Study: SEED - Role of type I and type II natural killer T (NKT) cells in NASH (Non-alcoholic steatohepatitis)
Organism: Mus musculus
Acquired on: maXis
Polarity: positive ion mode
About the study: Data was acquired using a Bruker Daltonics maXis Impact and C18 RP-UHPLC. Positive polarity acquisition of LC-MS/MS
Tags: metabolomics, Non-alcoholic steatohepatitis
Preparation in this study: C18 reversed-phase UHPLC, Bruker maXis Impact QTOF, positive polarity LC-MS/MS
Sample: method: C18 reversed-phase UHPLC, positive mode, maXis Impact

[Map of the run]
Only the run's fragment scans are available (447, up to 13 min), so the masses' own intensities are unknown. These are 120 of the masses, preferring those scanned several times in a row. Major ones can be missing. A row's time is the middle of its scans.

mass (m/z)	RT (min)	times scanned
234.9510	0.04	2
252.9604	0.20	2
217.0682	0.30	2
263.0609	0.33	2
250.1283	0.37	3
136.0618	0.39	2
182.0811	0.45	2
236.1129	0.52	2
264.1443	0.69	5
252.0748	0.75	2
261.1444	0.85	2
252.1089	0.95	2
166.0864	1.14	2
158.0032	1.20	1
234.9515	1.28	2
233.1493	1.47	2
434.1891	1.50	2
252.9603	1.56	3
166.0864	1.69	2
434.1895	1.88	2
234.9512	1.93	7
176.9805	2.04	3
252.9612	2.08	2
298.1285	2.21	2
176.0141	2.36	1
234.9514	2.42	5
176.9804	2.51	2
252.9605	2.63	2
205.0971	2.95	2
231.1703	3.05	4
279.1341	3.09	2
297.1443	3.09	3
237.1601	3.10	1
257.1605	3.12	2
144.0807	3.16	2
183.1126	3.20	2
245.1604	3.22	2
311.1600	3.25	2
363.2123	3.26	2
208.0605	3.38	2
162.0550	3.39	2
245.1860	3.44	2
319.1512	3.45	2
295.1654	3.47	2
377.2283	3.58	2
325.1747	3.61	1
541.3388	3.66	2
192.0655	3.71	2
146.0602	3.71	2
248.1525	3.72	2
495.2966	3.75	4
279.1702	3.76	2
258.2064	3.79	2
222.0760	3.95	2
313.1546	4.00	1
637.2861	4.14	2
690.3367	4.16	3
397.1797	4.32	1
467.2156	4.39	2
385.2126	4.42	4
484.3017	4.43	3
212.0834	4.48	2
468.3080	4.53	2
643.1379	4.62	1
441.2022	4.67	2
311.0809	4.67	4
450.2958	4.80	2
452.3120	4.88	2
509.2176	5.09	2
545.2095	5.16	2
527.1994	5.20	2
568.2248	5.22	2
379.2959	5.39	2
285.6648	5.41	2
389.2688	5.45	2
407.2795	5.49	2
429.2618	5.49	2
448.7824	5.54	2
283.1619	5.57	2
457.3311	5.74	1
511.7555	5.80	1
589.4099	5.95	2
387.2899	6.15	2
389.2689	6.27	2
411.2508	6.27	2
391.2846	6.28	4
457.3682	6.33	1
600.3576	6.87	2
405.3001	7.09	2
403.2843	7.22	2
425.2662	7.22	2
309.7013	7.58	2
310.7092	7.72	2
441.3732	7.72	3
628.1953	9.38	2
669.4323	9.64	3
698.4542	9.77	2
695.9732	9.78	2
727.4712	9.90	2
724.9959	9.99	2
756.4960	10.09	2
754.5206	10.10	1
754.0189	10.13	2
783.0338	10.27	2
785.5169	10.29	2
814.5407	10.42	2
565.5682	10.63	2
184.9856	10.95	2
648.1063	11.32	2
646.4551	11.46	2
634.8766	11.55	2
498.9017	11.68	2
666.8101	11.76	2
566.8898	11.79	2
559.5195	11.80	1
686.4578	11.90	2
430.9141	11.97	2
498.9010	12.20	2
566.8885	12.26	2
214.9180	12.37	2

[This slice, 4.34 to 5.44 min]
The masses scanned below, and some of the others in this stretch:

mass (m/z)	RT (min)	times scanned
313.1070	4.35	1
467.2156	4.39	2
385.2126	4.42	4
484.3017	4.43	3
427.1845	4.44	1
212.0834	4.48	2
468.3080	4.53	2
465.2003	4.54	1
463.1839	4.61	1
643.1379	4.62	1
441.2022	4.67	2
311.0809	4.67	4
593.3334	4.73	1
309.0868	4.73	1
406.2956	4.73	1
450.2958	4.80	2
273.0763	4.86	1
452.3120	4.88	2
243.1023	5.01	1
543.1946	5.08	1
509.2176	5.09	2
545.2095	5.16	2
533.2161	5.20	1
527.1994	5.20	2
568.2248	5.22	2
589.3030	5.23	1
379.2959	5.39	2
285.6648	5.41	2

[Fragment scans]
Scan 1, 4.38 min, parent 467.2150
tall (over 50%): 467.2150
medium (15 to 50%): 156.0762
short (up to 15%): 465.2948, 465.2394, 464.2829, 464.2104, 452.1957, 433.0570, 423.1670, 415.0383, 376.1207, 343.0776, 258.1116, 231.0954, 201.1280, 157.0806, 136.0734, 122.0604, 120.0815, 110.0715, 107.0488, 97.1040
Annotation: Best ion formula, uncertain: C24H32N2NaO6+. Another ion of the same compound would help confirm this.

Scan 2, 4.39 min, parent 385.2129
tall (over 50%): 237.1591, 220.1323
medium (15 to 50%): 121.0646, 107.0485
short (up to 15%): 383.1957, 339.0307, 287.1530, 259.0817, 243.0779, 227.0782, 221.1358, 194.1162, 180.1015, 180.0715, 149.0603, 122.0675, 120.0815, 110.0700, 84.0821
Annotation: Best ion formula, uncertain: C22H29N2O4+.

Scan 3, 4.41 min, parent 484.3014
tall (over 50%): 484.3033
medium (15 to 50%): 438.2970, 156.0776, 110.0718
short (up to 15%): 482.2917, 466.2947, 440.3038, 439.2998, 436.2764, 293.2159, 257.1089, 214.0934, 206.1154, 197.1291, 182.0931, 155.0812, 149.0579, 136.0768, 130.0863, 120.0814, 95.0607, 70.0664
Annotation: Best ion formula, uncertain: C24H42N3O7+.
Assigned peaks:
95.0607: C5H7N2+
110.0718: C5H8N3+
120.0814: C8H10N+
130.0863: C6H12NO2+
136.0768: C8H10NO+
149.0579: C7H7N3O+•
155.0812: C7H11N2O2+
156.0776: C6H10N3O2+
182.0931: C8H12N3O2+
197.1291: C10H17N2O2+
214.0934: C6H16NO7+
438.2970: C23H40N3O5+
484.3033: precursor

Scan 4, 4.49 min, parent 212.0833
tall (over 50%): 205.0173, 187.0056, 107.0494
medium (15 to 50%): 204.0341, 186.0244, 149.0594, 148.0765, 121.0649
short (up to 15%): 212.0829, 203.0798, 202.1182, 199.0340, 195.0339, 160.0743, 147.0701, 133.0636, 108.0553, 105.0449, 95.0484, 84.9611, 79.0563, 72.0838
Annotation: Low-mass fragments fit 121.0649 C8H9O+, 107.0494 C7H7O+, 105.0449 C6H5N2+.

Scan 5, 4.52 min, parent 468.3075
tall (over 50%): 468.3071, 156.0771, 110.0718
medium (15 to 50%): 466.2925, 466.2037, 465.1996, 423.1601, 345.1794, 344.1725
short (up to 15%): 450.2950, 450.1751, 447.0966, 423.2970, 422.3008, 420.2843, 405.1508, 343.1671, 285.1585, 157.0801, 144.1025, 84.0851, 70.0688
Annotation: Low-mass fragments fit 156.0771 C6H10N3O2+, 110.0718 C5H8N3+. Possible markers: 110.0718 (histidine immonium).

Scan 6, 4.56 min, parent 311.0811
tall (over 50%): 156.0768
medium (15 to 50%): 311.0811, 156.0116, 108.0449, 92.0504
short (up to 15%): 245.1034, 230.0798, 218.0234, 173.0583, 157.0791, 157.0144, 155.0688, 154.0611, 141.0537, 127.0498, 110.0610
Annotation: [M+H]+ of C12H14N4O4S, probably Sulfadimethoxine, COc1cc(NS(=O)(=O)c2ccc(N)cc2)nc(OC)n1. Class: Benzene and substituted derivatives.
Assigned peaks:
92.0504: C6H6N+ from *c1ccc(N)cc1
108.0449: C6H6NO+
154.0611: C6H8N3O2+ from *Nc1cc(OC)nc(OC)n1
156.0116: C6H6NO2S+ from *S(=O)(=O)c1ccc(N)cc1
156.0768: C6H10N3O2+ from *Nc1cc(OC)nc(OC)n1
218.0234: C6H8N3O4S+ from *S(=O)(=O)Nc1cc(OC)nc(OC)n1
245.1034: C12H13N4O2+
311.0811: precursor
Possible structures for C12H14N4O4S [M+H]+ (probability):
Sulfadimethoxine, COc1cc(NS(=O)(=O)c2ccc(N)cc2)nc(OC)n1 0.79
sulphamoprine, COc1cc(OC)nc(NS(=O)(=O)c2ccc(N)cc2)n1 0.09
Sulfadoxine, COc1ncnc(NS(=O)(=O)c2ccc(N)cc2)c1OC 0.05
not listed 0.07

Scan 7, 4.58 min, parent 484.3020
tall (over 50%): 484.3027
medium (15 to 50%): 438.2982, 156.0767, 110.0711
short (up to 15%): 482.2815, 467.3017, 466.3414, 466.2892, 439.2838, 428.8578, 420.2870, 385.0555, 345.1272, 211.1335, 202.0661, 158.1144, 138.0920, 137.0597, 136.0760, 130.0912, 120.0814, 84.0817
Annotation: Candidate ion formulas, none certain: C24H42N3O7+ 0.60. The first would be C24H41N3O7 as [M+H]+. Under C24H42N3O7+: assigned product ions: 438.2982 C23H40N3O5+, 420.2870 C23H38N3O4+, 211.1335 C12H19O3+, 202.0661 C15H8N+, 156.0767 C6H10N3O2+, 138.0920 C8H12NO+, 137.0597 C8H9O2+, 136.0760 C8H10NO+, 120.0814 C8H10N+, 110.0711 C5H8N3+, 84.0817 C5H10N+. Precursor loses CH2O2 + H2O to 420.2870.

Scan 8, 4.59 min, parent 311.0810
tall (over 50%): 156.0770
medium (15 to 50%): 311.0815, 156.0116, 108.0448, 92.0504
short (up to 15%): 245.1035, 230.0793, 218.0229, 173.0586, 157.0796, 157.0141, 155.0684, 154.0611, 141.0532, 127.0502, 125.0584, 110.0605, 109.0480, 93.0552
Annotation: [M+H]+ of C12H14N4O4S, probably Sulfadimethoxine, COc1cc(NS(=O)(=O)c2ccc(N)cc2)nc(OC)n1.
Assigned peaks:
92.0504: C6H6N+ from *c1ccc(N)cc1
108.0448: C6H6NO+
154.0611: C6H8N3O2+ from *Nc1cc(OC)nc(OC)n1
156.0116: C6H6NO2S+ from *S(=O)(=O)c1ccc(N)cc1
156.0770: C6H10N3O2+ from *Nc1cc(OC)nc(OC)n1
218.0229: C6H8N3O4S+ from *S(=O)(=O)Nc1cc(OC)nc(OC)n1
245.1035: C12H13N4O2+
311.0815: precursor
Possible structures for C12H14N4O4S [M+H]+ (probability):
Sulfadimethoxine, COc1cc(NS(=O)(=O)c2ccc(N)cc2)nc(OC)n1 0.79
sulphamoprine, COc1cc(OC)nc(NS(=O)(=O)c2ccc(N)cc2)n1 0.09
Sulfadoxine, COc1ncnc(NS(=O)(=O)c2ccc(N)cc2)c1OC 0.05
not listed 0.07

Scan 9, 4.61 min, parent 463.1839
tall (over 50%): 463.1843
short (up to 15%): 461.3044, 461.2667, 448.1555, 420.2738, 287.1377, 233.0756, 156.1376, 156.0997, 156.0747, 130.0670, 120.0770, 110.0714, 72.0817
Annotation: The ion is C24H28N2NaO6+. A better scan would help confirm this.

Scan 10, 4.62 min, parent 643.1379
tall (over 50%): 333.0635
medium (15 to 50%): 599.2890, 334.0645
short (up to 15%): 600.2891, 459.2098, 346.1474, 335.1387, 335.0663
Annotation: Comes out with scan 6, and the two masses fit one molecule, C12H14N4O4S, as [M+H]+ there and [2M+Na]+ here. So this ion is probably C24H28N8NaO8S2+.

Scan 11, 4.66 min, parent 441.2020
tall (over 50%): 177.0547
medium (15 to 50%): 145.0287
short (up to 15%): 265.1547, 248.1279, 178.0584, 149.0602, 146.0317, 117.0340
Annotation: [M+H]+ of Diferuloyl putrescine (C24H28N2O6); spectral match. C(CCCNC(=O)C=Cc1ccc(O)c(OC)c1)NC(=O)C=Cc1ccc(O)c(OC)c1.
Assigned peaks:
117.0340: C8H5O+
145.0287: C9H5O2+
149.0602: C9H9O2+ from *C=Cc1ccc(O)c(OC)c1
177.0547: C10H9O3+ feruloyl acylium
248.1279: C14H18NO3+ from *CCCCNC(=O)C=Cc1ccc(O)c(OC)c1
265.1547: C14H21N2O3+ from *NCCCCNC(=O)C=Cc1ccc(O)c(OC)c1

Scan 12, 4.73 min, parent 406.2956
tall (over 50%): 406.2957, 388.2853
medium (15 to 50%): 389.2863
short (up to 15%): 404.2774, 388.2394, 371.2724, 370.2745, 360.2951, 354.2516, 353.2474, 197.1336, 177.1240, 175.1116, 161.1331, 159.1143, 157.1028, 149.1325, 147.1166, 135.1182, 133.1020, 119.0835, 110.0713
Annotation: Best ion formula, uncertain: C24H40NO4+. A better scan would help confirm this.
Assigned peaks:
133.1020: C10H13+
147.1166: C11H15+
149.1325: C11H17+
161.1331: C12H17+
175.1116: C12H15O+
197.1336: C15H17+
353.2474: C24H33O2+
370.2745: C24H36NO2+
388.2853: C24H38NO3+
406.2957: precursor
Possible structures for C24H39NO4 [M+H]+ (probability):
CC(CCC(=O)O)C1CCC2C3NC(=O)CC4CC(O)CCC4(C)C3CCC12C 0.07
CC(CCC(=O)O)C1CCC2C3CCC4CC(O)CCC4(C)C3CC(=O)NC12C 0.05
CC(CCC(=O)O)C1CCC2C3C(=NO)CC4CC(O)CCC4(C)C3CCC12C 0.03
not listed 0.85

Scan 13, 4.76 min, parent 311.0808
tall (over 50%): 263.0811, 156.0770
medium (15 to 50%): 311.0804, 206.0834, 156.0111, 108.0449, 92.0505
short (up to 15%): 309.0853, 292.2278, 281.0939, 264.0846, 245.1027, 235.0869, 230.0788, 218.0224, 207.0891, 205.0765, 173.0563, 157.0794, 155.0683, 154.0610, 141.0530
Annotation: [M+H]+ of C12H14N4O4S, probably Sulfadimethoxine, COc1cc(NS(=O)(=O)c2ccc(N)cc2)nc(OC)n1.
Assigned peaks:
92.0505: C6H6N+ from *c1ccc(N)cc1
108.0449: C6H6NO+
154.0610: C6H8N3O2+ from *Nc1cc(OC)nc(OC)n1
156.0111: C6H6NO2S+ from *S(=O)(=O)c1ccc(N)cc1
156.0770: C6H10N3O2+ from *Nc1cc(OC)nc(OC)n1
173.0563: C6H9N2O4+
218.0224: C6H8N3O4S+ from *S(=O)(=O)Nc1cc(OC)nc(OC)n1
245.1027: C12H13N4O2+
311.0804: precursor
Possible structures for C12H14N4O4S [M+H]+ (probability):
Sulfadimethoxine, COc1cc(NS(=O)(=O)c2ccc(N)cc2)nc(OC)n1 0.73
sulphamoprine, COc1cc(OC)nc(NS(=O)(=O)c2ccc(N)cc2)n1 0.11
Sulfadoxine, COc1ncnc(NS(=O)(=O)c2ccc(N)cc2)c1OC 0.09
not listed 0.07

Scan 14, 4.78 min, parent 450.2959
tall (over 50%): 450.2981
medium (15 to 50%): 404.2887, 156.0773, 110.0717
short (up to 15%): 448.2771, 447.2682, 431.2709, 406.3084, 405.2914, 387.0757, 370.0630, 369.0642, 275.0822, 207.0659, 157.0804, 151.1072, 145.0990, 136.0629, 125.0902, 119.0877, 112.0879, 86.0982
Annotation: Ion C24H40N3O5+, likely [M+H]+ of C24H39N3O5; structure open.

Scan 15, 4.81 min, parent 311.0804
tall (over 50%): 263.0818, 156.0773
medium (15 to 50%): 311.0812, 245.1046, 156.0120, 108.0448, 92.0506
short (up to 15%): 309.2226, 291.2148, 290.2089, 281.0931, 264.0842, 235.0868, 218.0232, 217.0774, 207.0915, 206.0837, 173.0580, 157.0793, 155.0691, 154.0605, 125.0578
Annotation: [M+H]+ of C12H14N4O4S, probably Sulfadimethoxine, COc1cc(NS(=O)(=O)c2ccc(N)cc2)nc(OC)n1. Class: Benzene and substituted derivatives.
Assigned peaks:
92.0506: C6H6N+ from *c1ccc(N)cc1
108.0448: C6H6NO+
154.0605: C6H8N3O2+ from *Nc1cc(OC)nc(OC)n1
156.0120: C6H6NO2S+ from *S(=O)(=O)c1ccc(N)cc1
156.0773: C6H10N3O2+ from *Nc1cc(OC)nc(OC)n1
218.0232: C6H8N3O4S+ from *S(=O)(=O)Nc1cc(OC)nc(OC)n1
311.0812: precursor
Possible structures for C12H14N4O4S [M+H]+ (probability):
Sulfadimethoxine, COc1cc(NS(=O)(=O)c2ccc(N)cc2)nc(OC)n1 0.71
sulphamoprine, COc1cc(OC)nc(NS(=O)(=O)c2ccc(N)cc2)n1 0.11
Sulfadoxine, COc1ncnc(NS(=O)(=O)c2ccc(N)cc2)c1OC 0.09
not listed 0.09

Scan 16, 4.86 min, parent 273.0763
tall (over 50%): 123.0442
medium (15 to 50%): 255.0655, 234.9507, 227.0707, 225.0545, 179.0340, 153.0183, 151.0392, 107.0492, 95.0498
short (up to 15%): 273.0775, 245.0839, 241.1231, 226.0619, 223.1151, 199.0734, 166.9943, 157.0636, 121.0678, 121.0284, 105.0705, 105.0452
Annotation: Tentatively BIDD:ER0071, O=C1c2c(O)cc(O)cc2OCC1c1ccc(O)cc1 (C15H12O5, [M+H]+). Class: Isoflavonoids.
Assigned peaks:
95.0498: C6H7O+
105.0705: C8H9+
107.0492: C7H7O+
121.0284: C7H5O2+
123.0442: C7H7O2+
151.0392: C8H7O3+
153.0183: C7H5O4+
179.0340: C9H7O4+
225.0545: C14H9O3+
227.0707: C14H11O3+
255.0655: C15H11O4+
273.0775: precursor
Possible structures for C15H12O5 [M+H]+ (probability):
BIDD:ER0071, O=C1c2c(O)cc(O)cc2OCC1c1ccc(O)cc1 0.50
6-Hydroxydihydrodaidzein, O=C1c2cc(O)c(O)cc2OCC1c1ccc(O)cc1 0.18
8-Hydroxydihydrodaidzein, O=C1c2ccc(O)c(O)c2OCC1c1ccc(O)cc1 0.05
7,8-dihydroxy-3-(4-hydroxyphenyl)-3,4-dihydrochromen-2-one, O=C1Oc2c(ccc(O)c2O)CC1c1ccc(O)cc1 0.04
not listed 0.23

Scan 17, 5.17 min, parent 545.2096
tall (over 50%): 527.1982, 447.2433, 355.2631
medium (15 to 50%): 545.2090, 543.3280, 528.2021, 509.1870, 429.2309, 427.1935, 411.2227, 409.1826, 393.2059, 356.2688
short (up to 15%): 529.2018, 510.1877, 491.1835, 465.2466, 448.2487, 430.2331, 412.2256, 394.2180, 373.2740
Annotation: Candidate ion formulas, none certain: C23H37N4O7S2+ 0.08. Precursor loses H2O to 527.1982.

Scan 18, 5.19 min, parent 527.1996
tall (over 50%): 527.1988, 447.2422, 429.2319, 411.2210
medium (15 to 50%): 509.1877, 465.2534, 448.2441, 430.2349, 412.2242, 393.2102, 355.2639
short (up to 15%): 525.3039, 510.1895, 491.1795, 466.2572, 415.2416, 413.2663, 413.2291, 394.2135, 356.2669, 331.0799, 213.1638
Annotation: Candidate ion formulas, none certain: C23H35N4O6S2+ 0.11. Precursor loses 2 H2O to 491.1795, SO3 to 447.2422.

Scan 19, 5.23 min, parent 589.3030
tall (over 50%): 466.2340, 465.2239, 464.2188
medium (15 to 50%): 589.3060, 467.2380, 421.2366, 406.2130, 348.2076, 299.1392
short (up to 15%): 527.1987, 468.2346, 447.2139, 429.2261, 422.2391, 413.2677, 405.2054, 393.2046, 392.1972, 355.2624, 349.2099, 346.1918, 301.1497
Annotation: Ion C33H41N4O6+, likely [M+H]+ of C33H40N4O6; structure open. Class: Tetrapyrroles and derivatives.
Assigned peaks:
299.1392: C17H19N2O3+
346.1918: C22H24N3O+
348.2076: C22H26N3O+
392.1972: C23H26N3O3+
406.2130: C24H28N3O3+
464.2188: C26H30N3O5+
466.2340: C26H32N3O5+
589.3060: precursor
Possible structures for C33H40N4O6 [M+H]+ (probability):
CC=C1C(=CC2=NC(=Cc3[nH]c(CC4NC(=O)C(CC)=C4C)c(C)c3CCC(=O)O)C(CCC(=O)O)=C2C)NC(=O)C1C (in silico) 0.13
not listed 0.87

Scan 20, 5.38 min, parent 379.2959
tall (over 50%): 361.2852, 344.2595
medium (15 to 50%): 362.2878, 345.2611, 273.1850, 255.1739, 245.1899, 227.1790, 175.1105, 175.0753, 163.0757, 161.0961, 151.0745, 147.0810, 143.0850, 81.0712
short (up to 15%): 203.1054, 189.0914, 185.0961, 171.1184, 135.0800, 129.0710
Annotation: Ion C22H39N2O3+, likely [M+H]+ of C22H38N2O3; structure open.
Assigned peaks:
129.0710: C10H9+
135.0800: C9H11O+
143.0850: C11H11+
147.0810: C10H11O+
161.0961: C11H13O+
163.0757: C10H11O2+
175.0753: C11H11O2+
185.0961: C13H13O+
189.0914: C12H13O2+
245.1899: C17H25O+
344.2595: C22H34NO2+
361.2852: C22H37N2O2+

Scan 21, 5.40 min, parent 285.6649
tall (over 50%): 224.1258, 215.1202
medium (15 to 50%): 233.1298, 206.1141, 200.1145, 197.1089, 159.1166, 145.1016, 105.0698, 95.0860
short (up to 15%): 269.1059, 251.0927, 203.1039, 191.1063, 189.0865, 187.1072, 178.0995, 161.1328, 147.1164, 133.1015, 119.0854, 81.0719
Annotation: No annotation.

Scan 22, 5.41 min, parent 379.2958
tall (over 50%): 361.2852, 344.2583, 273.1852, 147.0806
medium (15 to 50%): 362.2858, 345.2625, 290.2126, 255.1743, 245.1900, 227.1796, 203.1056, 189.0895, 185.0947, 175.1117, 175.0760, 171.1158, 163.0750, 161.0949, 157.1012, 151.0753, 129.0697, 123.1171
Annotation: Ion C22H39N2O3+, likely [M+H]+ of C22H38N2O3; structure open.
Assigned peaks:
123.1171: C9H15+
129.0697: C10H9+
147.0806: C10H11O+
151.0753: C9H11O2+
157.1012: C12H13+
163.0750: C10H11O2+
175.0760: C11H11O2+
175.1117: C12H15O+
245.1900: C17H25O+
290.2126: C18H28NO2+
344.2583: C22H34NO2+
361.2852: C22H37N2O2+

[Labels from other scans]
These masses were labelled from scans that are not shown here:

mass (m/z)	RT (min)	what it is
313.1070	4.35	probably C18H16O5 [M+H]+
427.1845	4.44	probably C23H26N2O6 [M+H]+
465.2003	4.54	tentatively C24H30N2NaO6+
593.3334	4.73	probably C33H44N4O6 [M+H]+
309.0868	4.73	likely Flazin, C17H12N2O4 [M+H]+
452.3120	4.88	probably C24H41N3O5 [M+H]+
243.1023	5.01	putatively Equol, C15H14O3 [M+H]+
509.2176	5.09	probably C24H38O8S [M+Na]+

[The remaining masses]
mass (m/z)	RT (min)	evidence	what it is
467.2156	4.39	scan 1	tentatively C24H32N2NaO6+
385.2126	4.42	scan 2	tentatively C22H29N2O4+
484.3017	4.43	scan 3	tentatively C24H42N3O7+
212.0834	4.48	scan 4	unassigned
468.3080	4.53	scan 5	unassigned
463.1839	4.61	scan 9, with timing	probably [M+Na]+ of the molecule that gives 441.2022 (putatively Diferuloyl putrescine)
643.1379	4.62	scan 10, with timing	probably [2M+Na]+ of the molecule that gives 311.0809 (likely Sulfadimethoxine), often an added standard
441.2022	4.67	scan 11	putatively Diferuloyl putrescine, C24H28N2O6 [M+H]+
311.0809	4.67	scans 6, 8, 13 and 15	likely Sulfadimethoxine, C12H14N4O4S [M+H]+, often an added standard
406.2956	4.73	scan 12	tentatively C24H40NO4+
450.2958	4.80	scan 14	probably C24H39N3O5 [M+H]+
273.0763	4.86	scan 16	tentatively BIDD:ER0071, C15H12O5 [M+H]+
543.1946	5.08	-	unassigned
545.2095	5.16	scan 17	unassigned
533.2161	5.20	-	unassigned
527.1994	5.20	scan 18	unassigned
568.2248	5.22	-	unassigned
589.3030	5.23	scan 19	probably C33H40N4O6 [M+H]+
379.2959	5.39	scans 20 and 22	probably C22H38N2O3 [M+H]+
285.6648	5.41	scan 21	unassigned

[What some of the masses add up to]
- At 4.67 min, 2 masses probably come from one molecule, putatively Diferuloyl putrescine (C24H28N2O6): 441.2022 [M+H]+ and 463.1839 [M+Na]+.
- At 4.67 min, 2 masses probably come from one molecule, likely Sulfadimethoxine (C12H14N4O4S), often an added standard: 311.0809 [M+H]+ and 643.1379 [2M+Na]+.